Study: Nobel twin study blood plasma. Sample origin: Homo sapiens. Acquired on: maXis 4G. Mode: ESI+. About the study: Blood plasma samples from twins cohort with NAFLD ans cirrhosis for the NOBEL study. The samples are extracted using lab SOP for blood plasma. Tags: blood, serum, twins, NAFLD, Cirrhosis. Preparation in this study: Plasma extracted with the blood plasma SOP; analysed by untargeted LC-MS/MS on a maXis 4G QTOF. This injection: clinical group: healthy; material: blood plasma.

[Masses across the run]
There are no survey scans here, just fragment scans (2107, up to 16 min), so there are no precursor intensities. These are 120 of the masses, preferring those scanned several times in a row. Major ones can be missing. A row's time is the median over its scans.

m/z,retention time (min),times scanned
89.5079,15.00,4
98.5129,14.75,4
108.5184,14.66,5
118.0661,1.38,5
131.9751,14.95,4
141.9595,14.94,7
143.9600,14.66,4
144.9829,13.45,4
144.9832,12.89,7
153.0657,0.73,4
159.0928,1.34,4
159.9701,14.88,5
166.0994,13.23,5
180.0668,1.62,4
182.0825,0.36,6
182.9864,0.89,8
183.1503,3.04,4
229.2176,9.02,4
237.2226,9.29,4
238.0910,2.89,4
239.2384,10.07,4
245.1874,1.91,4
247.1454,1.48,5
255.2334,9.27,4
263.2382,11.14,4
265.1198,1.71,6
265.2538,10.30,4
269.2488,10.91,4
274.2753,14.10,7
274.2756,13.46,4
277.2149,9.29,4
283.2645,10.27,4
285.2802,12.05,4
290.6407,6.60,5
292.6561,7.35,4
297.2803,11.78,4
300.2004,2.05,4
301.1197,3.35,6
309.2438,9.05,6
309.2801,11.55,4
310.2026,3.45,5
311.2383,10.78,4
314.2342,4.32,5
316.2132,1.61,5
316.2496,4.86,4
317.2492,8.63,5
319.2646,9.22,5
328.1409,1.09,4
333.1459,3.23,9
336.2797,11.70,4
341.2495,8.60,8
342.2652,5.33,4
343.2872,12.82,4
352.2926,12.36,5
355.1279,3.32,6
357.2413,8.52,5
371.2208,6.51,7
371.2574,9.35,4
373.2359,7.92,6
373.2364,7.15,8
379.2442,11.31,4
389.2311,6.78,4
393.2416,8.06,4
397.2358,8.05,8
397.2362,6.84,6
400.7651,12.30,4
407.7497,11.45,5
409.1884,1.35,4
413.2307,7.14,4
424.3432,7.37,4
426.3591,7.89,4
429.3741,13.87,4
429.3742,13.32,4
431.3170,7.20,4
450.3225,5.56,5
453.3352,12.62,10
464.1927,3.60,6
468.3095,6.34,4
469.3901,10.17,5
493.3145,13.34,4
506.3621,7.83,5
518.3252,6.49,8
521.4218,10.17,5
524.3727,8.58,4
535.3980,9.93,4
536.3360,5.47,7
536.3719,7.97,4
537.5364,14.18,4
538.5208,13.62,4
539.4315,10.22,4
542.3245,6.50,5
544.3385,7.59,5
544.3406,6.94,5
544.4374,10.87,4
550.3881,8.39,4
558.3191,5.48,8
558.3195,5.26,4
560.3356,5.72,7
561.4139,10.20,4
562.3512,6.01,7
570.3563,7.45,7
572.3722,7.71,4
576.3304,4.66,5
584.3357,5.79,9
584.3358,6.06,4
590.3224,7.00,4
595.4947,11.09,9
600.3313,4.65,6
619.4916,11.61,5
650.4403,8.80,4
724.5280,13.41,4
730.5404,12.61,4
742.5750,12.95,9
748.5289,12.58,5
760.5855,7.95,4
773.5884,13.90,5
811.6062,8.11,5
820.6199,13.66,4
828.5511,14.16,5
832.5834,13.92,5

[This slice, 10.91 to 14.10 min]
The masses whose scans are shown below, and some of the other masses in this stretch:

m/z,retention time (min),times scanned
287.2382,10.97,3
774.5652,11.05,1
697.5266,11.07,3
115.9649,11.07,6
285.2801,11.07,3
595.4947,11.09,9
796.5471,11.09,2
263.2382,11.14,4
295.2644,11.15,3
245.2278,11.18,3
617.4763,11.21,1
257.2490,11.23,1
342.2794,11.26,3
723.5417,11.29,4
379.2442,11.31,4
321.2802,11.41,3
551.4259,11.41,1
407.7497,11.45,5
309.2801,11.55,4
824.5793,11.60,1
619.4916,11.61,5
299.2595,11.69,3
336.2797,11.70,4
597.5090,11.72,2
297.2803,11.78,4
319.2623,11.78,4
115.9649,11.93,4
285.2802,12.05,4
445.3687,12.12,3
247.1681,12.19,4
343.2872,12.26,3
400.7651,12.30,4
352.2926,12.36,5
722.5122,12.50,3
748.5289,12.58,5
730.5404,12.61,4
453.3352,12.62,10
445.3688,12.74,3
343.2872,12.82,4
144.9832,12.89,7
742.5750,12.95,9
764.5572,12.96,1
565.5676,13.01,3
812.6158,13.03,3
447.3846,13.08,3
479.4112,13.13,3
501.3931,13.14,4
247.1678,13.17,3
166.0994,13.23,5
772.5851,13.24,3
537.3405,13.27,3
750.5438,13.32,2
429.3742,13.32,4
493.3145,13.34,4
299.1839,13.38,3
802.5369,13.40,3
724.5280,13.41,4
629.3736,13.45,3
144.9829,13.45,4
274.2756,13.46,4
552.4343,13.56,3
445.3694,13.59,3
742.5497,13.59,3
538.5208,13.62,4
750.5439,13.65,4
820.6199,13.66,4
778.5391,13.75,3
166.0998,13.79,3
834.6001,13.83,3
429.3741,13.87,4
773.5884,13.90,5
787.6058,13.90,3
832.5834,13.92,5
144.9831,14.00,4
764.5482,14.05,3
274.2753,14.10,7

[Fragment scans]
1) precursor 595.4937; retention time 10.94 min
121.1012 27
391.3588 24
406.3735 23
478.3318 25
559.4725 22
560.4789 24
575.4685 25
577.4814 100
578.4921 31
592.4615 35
Ion formula probably C36H67O6+. Estimated probability 0.70.
Peak formulas, by exact mass: 121.1012 = C9H13+ | 391.3588 = C26H47O2+ | 559.4725 = C36H63O4+ (loss of 2 H2O) | 577.4814 = C36H65O5+ (loss of H2O)

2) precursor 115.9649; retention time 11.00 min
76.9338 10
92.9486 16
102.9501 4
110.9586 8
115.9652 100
Likely inorganic or metal-containing ion. A better scan would help confirm this. Estimated probability 0.77.

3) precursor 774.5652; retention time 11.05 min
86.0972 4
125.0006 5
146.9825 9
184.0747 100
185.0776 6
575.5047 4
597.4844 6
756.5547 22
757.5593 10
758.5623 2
Ion C42H81NO9P+, likely [M+H]+ of C42H80NO9P; structure open. Estimated probability 0.96. Likely class: Glycerophospholipids.
Peak formulas, by exact mass: 86.0972 = C5H12N+ | 125.0006 = C2H6O4P+ | 184.0747 = C5H15NO4P+ | 575.5047 = C37H67O4+ | 756.5547 = C42H79NO8P+ (loss of H2O)

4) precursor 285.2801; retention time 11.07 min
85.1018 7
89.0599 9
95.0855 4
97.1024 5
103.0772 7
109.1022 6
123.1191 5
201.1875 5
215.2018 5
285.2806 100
Ion formula C18H37O2+; adduct and structure open.

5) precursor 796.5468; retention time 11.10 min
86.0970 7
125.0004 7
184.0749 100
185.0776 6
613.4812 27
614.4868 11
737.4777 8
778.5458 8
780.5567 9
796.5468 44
Elutes with scan 3, and together they fit one molecule, C42H80NO9P, as [M+H]+ there and [M+Na]+ here. So this ion is probably C42H80NNaO9P+.
Peak formulas, by exact mass: 86.0970 = C5H12N+ | 737.4777 = C39H71NaO9P+ (loss of C3H9N) | 778.5458 = C42H78NNaO8P+ (loss of H2O) | 796.5468 = precursor

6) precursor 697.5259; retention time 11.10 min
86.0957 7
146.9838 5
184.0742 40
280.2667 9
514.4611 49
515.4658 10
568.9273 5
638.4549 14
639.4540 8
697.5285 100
A weak lead: SM 32:1;O2, C37H75N2O6P, [M+Na]+. Estimated probability 0.54.
Peak formulas, by exact mass: 86.0957 = C5H12N+ | 280.2667 = C18H34NO+ | 638.4549 = C34H66NNaO6P+ (loss of C3H9N) | 639.4540 = C33H65N2NaO6P+ (loss of C4H10) | 697.5285 = precursor

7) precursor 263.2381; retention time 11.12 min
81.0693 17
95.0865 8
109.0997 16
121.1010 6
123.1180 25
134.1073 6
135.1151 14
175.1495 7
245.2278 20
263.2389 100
Ion formula C18H31O+; adduct and structure open. A better scan would help confirm this.

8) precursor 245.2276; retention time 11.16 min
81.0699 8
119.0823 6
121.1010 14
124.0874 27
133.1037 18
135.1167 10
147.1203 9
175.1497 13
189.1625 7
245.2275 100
Ion formula C18H29+; adduct and structure open. This ion alone may not settle the call.

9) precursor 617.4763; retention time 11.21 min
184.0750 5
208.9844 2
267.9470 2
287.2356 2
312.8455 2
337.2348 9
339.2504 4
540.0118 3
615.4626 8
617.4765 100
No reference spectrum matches. No confident formula.

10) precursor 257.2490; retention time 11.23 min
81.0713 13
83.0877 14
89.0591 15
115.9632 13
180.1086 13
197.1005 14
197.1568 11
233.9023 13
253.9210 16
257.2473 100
Ion formula probably C16H33O2+. A better scan would help confirm this.

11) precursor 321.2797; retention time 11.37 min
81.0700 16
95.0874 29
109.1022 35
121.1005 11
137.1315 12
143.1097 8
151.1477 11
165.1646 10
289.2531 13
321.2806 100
A weak lead: FA 20:3 methyl ester, C21H36O2, [M+H]+. Estimated probability 0.54.
Peak formulas, by exact mass: 81.0700 = C6H9+ | 95.0874 = C7H11+ | 109.1022 = C8H13+ | 151.1477 = C11H19+ | 165.1646 = C12H21+ | 289.2531 = C20H33O+ (loss of CH4O) | 321.2806 = precursor

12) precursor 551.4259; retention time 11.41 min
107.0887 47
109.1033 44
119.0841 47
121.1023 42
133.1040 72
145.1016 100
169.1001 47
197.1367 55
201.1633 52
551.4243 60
Ion formula C40H55O+; adduct and structure open.

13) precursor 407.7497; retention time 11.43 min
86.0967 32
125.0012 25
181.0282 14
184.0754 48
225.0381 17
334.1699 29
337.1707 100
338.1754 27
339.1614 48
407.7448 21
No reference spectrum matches. No confident formula. Low-mass fragments fit 86.0967 C5H12N+.

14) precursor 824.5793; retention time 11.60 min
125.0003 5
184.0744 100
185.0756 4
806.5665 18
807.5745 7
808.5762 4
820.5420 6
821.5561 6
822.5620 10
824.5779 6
Probably PC 38:5;O, C46H82NO9P, as [M+H]+. Estimated probability 0.85.
Peak formulas, by exact mass: 125.0003 = C2H6O4P+ | 184.0744 = C5H15NO4P+ | 824.5779 = precursor

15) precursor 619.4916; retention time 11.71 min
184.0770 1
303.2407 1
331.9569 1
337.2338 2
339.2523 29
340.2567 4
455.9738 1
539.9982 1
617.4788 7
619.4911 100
Ion formula probably C36H68NaO6+. A better scan would help confirm this. Estimated probability 0.74.

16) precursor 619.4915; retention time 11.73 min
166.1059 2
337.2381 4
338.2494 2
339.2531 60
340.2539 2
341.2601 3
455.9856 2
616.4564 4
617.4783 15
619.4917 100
Ion formula probably C36H68NaO6+. A better scan would help confirm this. Estimated probability 0.73.

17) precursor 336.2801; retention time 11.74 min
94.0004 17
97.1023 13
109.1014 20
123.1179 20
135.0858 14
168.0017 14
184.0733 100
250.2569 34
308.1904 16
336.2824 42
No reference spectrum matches. No confident formula. Low-mass fragments fit 123.1179 C9H15+, 97.1023 C7H13+.

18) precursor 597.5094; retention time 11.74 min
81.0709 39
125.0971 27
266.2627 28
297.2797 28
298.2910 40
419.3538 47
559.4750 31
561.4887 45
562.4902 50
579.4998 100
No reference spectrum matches. No confident formula. Losses from the precursor: H2O to 579.4998, 2 H2O to 561.4887. Low-mass fragments fit 81.0709 C6H9+.

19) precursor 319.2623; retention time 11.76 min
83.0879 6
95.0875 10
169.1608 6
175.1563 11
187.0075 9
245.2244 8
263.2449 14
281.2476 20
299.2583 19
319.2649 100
Ion formula C19H36NaO2+; adduct and structure open. This ion alone may not settle the call.

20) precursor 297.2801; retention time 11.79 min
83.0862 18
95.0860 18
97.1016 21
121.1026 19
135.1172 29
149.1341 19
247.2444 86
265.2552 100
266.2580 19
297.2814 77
Ion C19H37O2+, likely [M+H]+ of C19H36O2; structure open. Estimated probability 0.96. Likely class: Fatty Acyls.
Peak formulas, by exact mass: 83.0862 = C6H11+ | 95.0860 = C7H11+ | 97.1016 = C7H13+ | 121.1026 = C9H13+ | 135.1172 = C10H15+ | 149.1341 = C11H17+ | 247.2444 = C18H31+ | 265.2552 = C18H33O+ (loss of CH4O) | 297.2814 = precursor

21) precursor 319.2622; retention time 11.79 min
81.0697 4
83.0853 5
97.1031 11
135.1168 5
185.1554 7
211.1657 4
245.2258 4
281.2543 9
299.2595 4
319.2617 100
Comes out with scan 20, and the two masses fit one molecule, C19H36O2, as [M+H]+ there and [M+Na]+ here. So this ion is probably C19H36NaO2+.

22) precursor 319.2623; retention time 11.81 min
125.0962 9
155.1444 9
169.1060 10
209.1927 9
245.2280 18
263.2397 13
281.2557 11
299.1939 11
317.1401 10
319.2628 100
Comes out with scan 20, and together they fit one molecule, C19H36O2, as [M+H]+ there and [M+Na]+ here. The ion is then C19H36NaO2+.

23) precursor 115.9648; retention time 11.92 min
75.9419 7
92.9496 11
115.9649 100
Likely inorganic or metal-containing ion. A better scan would help confirm this. Estimated probability 0.77.

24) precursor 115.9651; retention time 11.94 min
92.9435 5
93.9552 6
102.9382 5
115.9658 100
Likely inorganic or metal-containing ion. Estimated probability 0.80.

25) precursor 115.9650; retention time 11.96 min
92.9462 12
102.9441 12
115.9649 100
Likely inorganic or metal-containing ion. A better scan would help confirm this. Estimated probability 0.76.

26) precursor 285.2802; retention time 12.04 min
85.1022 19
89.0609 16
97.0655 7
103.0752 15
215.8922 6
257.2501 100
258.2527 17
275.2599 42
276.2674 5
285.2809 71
Tentatively ethyl hexadecanoate, CCCCCCCCCCCCCCCC(=O)OCC or a related isomer (C18H36O2, [M+H]+). Estimated probability 0.69. Likely class: Fatty Acyls.
Peak formulas, by exact mass: 85.1022 = C6H13+ | 97.0655 = C6H9O+ | 103.0752 = C5H11O2+ | 257.2501 = C16H33O2+ (loss of C2H4) | 285.2809 = precursor

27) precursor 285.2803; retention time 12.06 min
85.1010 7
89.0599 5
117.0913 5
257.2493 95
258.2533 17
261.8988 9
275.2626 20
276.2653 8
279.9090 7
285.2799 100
Tentatively ethyl hexadecanoate, CCCCCCCCCCCCCCCC(=O)OCC or a related isomer (C18H36O2, [M+H]+). Estimated probability 0.69. Likely class: Fatty Acyls.
Peak formulas, by exact mass: 85.1010 = C6H13+ | 117.0913 = C6H13O2+ | 257.2493 = C16H33O2+ (loss of C2H4) | 285.2799 = precursor

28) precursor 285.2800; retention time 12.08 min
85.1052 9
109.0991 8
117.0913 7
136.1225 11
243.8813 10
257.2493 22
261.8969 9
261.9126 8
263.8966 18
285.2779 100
Ion formula probably C18H37O2+.

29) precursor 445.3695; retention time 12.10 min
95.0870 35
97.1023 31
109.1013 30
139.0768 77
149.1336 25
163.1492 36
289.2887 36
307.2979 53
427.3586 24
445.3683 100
Ion formula probably C29H49O3+.

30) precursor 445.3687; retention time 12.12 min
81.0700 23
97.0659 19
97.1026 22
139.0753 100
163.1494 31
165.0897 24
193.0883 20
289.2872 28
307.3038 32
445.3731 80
Ion formula probably C29H49O3+. Estimated probability 0.55.
Peak formulas, by exact mass: 81.0700 = C6H9+ | 97.0659 = C6H9O+ | 97.1026 = C7H13+ | 139.0753 = C8H11O2+ | 163.1494 = C12H19+ | 193.0883 = C11H13O3+ | 307.3038 = C21H39O+ | 445.3731 = precursor

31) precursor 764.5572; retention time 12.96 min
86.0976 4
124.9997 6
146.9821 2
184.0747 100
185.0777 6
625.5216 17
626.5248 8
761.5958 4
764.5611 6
Probably PC O-36:6, C44H78NO7P, as [M+H]+. A better scan would help confirm this. Estimated probability 0.72.
Peak formulas, by exact mass: 86.0976 = C5H12N+ | 124.9997 = C2H6O4P+ | 184.0747 = C5H15NO4P+ | 764.5611 = precursor

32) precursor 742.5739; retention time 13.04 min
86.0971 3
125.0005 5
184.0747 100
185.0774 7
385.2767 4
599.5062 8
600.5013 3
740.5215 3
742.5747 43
Level 3: PC O-34:3 | C42H80NO7P | [M+H]+.
Peak formulas, by exact mass: 125.0005 = C2H6O4P+ | 184.0747 = C5H15NO4P+ | 599.5062 = C39H67O4+ | 742.5747 = precursor

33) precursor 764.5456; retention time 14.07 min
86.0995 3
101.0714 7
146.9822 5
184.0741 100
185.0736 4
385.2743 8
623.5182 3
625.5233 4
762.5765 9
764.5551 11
A weak lead: PC 32:1;O2, C40H78NO10P, [M+H]+. A better scan would help confirm this. Estimated probability 0.54.
Peak formulas, by exact mass: 184.0741 = C5H15NO4P+ | 764.5551 = precursor

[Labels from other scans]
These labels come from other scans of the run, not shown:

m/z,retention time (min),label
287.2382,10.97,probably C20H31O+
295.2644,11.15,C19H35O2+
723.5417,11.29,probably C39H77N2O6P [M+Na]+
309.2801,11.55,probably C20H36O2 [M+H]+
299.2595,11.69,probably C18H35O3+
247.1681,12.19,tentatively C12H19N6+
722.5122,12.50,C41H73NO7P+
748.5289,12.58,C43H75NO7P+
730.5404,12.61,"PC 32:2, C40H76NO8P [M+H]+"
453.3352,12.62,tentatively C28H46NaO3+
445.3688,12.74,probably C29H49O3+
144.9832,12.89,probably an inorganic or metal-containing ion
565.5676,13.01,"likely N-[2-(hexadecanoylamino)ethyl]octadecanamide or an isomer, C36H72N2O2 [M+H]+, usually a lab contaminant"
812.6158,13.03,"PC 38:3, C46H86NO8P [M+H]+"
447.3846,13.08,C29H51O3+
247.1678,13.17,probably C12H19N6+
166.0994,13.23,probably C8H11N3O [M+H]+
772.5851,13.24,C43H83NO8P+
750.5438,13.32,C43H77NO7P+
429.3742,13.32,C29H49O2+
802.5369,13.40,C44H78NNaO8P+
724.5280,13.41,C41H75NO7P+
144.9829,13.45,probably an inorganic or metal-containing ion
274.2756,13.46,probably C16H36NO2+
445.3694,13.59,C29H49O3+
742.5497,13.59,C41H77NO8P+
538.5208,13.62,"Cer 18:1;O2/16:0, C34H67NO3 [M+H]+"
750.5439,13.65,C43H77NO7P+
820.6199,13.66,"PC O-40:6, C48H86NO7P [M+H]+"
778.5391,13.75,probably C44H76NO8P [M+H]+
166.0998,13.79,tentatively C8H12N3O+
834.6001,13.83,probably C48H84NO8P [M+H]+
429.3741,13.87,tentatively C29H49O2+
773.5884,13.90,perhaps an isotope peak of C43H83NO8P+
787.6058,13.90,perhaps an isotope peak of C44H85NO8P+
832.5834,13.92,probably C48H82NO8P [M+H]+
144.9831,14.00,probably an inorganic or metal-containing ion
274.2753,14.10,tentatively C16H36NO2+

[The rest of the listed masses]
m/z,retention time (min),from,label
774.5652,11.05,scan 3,probably C42H80NO9P [M+H]+
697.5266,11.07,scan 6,"tentatively SM 32:1;O2, C37H75N2O6P [M+Na]+"
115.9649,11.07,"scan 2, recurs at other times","probably an inorganic or metal-containing ion (perhaps background, or a peak's tail)"
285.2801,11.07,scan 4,probably C18H37O2+
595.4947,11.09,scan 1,tentatively C36H67O6+
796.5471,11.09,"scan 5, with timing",probably [M+Na]+ of the molecule that gives 774.5652 (C42H80NO9P)
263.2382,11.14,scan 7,probably C18H31O+
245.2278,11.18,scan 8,probably C18H29+
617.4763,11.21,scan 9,unknown
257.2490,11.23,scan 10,tentatively C16H33O2+
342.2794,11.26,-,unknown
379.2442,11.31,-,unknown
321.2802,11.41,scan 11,"tentatively FA 20:3 methyl ester, C21H36O2 [M+H]+"
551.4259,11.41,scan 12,probably C40H55O+
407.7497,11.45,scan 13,unknown
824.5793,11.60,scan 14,"likely PC 38:5;O, C46H82NO9P [M+H]+"
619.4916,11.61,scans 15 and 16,tentatively C36H68NaO6+
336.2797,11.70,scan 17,unknown
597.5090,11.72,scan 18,unknown
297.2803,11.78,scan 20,probably C19H36O2 [M+H]+
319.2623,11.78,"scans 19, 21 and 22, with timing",probably [M+Na]+ of the molecule that gives 297.2803 (C19H36O2)
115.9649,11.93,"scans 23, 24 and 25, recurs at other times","probably an inorganic or metal-containing ion (perhaps background, or a peak's tail)"
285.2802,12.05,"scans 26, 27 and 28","tentatively ethyl hexadecanoate or an isomer, C18H36O2 [M+H]+"
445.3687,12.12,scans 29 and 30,tentatively C29H49O3+
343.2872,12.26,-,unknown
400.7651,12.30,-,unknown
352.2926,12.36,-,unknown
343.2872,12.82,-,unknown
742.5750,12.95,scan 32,"PC O-34:3, C42H80NO7P [M+H]+"
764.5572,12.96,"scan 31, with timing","likely PC O-36:6, C44H78NO7P [M+H]+, though it may just be [M+Na]+ of the molecule that gives 742.5750 (PC O-34:3)"
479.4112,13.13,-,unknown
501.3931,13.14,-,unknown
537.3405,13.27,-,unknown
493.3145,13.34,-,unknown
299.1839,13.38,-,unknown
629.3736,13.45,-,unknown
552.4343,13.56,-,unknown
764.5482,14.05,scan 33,"tentatively PC 32:1;O2, C40H78NO10P [M+H]+"

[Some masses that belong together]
- At 11.05 min, 2 masses probably come from one molecule, C42H80NO9P: 774.5652 [M+H]+ and 796.5471 [M+Na]+.
- At 11.78 min, 2 masses probably come from one molecule, C19H36O2: 297.2803 [M+H]+ and 319.2623 [M+Na]+.